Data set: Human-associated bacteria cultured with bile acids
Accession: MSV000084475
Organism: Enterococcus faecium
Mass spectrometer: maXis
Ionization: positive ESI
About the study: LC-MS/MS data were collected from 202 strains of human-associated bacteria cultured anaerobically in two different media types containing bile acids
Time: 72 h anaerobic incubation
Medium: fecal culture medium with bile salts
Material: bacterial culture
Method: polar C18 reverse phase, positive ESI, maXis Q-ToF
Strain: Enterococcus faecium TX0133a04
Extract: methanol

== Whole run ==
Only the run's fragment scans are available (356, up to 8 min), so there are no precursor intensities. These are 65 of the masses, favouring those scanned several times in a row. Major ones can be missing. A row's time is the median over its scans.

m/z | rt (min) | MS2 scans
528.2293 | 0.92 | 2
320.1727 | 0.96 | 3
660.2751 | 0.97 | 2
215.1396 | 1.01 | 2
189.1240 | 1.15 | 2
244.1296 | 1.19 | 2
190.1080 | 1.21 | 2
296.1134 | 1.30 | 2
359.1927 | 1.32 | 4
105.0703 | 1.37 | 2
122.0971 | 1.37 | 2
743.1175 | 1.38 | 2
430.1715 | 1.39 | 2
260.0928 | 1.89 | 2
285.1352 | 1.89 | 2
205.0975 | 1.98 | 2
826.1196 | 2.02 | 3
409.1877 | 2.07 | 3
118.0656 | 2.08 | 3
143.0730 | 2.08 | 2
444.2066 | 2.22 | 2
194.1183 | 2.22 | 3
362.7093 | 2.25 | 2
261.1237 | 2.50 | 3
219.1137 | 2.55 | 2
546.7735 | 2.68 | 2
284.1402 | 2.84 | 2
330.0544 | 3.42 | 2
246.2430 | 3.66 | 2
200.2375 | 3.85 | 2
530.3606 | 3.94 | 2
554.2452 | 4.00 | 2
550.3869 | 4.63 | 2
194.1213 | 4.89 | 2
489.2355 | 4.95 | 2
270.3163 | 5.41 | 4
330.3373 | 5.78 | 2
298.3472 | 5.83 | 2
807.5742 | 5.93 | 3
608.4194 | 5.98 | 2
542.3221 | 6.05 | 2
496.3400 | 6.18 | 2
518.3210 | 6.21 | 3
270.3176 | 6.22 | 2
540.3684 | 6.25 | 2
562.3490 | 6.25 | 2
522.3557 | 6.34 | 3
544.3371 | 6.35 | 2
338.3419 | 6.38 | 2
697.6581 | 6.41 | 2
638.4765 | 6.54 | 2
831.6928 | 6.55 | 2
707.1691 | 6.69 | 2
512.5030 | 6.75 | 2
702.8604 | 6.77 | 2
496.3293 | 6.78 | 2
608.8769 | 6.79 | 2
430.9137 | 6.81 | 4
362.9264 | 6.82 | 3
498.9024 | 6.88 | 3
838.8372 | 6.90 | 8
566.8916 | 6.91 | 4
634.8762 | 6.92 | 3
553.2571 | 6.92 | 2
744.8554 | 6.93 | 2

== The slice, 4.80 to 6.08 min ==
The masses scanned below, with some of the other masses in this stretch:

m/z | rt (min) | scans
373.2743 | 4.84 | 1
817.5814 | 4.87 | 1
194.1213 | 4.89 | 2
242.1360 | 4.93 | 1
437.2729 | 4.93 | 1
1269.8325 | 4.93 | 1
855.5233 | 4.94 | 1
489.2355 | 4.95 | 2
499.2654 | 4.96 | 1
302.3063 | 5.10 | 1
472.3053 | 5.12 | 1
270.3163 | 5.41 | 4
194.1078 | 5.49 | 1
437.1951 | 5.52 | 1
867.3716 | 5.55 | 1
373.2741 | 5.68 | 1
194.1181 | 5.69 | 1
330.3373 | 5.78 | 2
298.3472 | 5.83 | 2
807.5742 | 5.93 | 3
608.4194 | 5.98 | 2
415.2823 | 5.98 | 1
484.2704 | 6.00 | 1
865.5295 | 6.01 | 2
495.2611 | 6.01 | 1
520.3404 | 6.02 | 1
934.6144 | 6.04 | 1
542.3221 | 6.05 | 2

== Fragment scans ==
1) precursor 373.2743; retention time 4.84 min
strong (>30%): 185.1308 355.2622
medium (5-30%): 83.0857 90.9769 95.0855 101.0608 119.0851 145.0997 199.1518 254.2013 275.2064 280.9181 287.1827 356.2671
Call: Assigned product ions: 101.0608 C5H9O2+, 95.0855 C7H11+, 83.0857 C6H11+. The ion is C24H37O3+.

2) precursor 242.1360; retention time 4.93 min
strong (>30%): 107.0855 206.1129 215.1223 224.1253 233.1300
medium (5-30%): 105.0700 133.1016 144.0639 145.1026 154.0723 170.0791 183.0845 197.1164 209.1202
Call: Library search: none. Formula: undetermined. Neutral losses: CH3NO to 197.1164.

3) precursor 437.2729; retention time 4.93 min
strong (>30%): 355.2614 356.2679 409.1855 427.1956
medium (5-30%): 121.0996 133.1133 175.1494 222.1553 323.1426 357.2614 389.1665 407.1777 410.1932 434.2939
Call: Tentative composition C25H41O4S+. A better scan would help confirm this. Much of the strong signal is not assigned to this ion.

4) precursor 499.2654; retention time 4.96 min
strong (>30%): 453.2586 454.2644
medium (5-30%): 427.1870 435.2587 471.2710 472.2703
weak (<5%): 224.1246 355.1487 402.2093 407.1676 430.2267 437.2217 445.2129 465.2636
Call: Tentative composition C27H40NaO7+. A better scan would help confirm this.

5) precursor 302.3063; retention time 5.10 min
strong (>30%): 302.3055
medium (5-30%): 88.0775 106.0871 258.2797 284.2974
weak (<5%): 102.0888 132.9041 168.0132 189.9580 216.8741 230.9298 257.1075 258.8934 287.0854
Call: Fragment formulas: 284.2974 C18H38NO+, 258.2797 C16H36NO+, 106.0871 C4H12NO2+. The ion is C18H40NO2+.

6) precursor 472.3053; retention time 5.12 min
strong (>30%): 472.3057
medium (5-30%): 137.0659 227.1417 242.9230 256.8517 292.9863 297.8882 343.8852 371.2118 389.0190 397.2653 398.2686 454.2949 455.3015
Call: The ion is C26H43NNaO5+. A better scan would help confirm this.

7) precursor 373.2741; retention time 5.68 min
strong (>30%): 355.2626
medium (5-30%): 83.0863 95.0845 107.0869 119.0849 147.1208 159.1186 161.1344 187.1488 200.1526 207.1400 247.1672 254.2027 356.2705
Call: Peaks explained: 207.1400 C13H19O2+, 187.1488 C14H19+, 159.1186 C12H15+, 107.0869 C8H11+, 83.0863 C6H11+. The ion is C24H37O3+.

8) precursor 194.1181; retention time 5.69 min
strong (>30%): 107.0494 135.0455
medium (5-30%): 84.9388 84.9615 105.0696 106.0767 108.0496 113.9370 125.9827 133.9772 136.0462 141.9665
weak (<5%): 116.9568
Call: The ion is C11H16NO2+. A better scan would help confirm this. Confidence 0.98.
Chance of each structure for C11H16NO2 [M]+:
0.24 (4-carboxyphenyl)methyl-trimethylazanium, C[N+](C)(C)Cc1ccc(C(=O)O)cc1
0.76 something else

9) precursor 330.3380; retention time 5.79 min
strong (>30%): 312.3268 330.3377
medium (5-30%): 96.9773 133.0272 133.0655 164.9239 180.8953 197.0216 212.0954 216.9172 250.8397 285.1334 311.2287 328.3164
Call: The ion is C20H44NO2+. A better scan would help confirm this.

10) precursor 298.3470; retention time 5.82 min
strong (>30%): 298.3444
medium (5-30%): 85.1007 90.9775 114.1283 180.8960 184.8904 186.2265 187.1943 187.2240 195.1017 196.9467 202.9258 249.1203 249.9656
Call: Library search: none. Formula: undetermined. Small ions: 114.1283 C7H16N+, 85.1007 C6H13+.

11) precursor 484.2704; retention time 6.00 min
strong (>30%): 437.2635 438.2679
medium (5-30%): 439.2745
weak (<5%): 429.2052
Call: Tentative composition C28H38NO6+. Much of the strong signal is not assigned to this ion.

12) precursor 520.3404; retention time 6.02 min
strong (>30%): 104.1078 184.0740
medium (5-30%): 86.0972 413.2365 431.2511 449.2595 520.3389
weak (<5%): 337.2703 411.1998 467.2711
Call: Assigned ions: 184.0740 C5H15NO4P+, 104.1078 C5H14NO+, 86.0972 C5H12N+. LPC 18:2, C26H50NO7P, [M+H]+; lysophosphatidylcholine by its class-specific fragments.

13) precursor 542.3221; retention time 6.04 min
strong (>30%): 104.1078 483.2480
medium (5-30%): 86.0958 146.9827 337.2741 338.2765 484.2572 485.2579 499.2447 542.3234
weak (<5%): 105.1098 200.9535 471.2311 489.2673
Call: Comes out with scan 12, and the two masses fit one molecule, C26H50NO7P, as [M+H]+ there and [M+Na]+ here. The ion is then C26H50NNaO7P+.

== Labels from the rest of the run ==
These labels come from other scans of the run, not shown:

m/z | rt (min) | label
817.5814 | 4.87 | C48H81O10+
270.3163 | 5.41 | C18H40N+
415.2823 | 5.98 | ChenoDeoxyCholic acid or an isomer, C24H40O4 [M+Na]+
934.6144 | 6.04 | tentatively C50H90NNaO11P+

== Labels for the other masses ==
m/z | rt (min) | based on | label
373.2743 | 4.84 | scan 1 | probably C24H37O3+
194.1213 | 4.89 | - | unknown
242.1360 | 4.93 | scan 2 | unknown
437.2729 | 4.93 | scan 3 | tentatively C25H41O4S+ (the spectrum may be mixed)
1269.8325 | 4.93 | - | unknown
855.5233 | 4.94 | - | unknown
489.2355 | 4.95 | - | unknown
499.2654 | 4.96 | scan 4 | tentatively C27H40NaO7+
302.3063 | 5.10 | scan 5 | probably C18H40NO2+
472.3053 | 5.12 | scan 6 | probably C26H43NNaO5+
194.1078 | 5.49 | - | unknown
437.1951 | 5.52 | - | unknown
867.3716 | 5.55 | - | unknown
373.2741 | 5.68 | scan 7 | probably C24H37O3+
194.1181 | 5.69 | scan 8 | probably C11H16NO2+
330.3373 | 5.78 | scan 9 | probably C20H44NO2+
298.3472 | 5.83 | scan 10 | unknown
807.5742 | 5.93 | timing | probably [2M+Na]+ of the molecule that gives 415.2823 (ChenoDeoxyCholic acid or an isomer)
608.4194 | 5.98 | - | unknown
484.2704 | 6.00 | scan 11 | tentatively C28H38NO6+ (the spectrum may be mixed)
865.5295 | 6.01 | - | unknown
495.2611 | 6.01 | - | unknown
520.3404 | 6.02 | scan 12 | LPC 18:2, C26H50NO7P [M+H]+
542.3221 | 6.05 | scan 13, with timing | probably [M+Na]+ of the molecule that gives 520.3404 (LPC 18:2)

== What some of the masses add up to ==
- At 5.98 min, 2 masses probably come from one molecule, ChenoDeoxyCholic acid or an isomer (C24H40O4): 415.2823 [M+Na]+ and 807.5742 [2M+Na]+.
- At 6.02 min, 2 masses probably come from one molecule, LPC 18:2 (C26H50NO7P): 520.3404 [M+H]+ and 542.3221 [M+Na]+.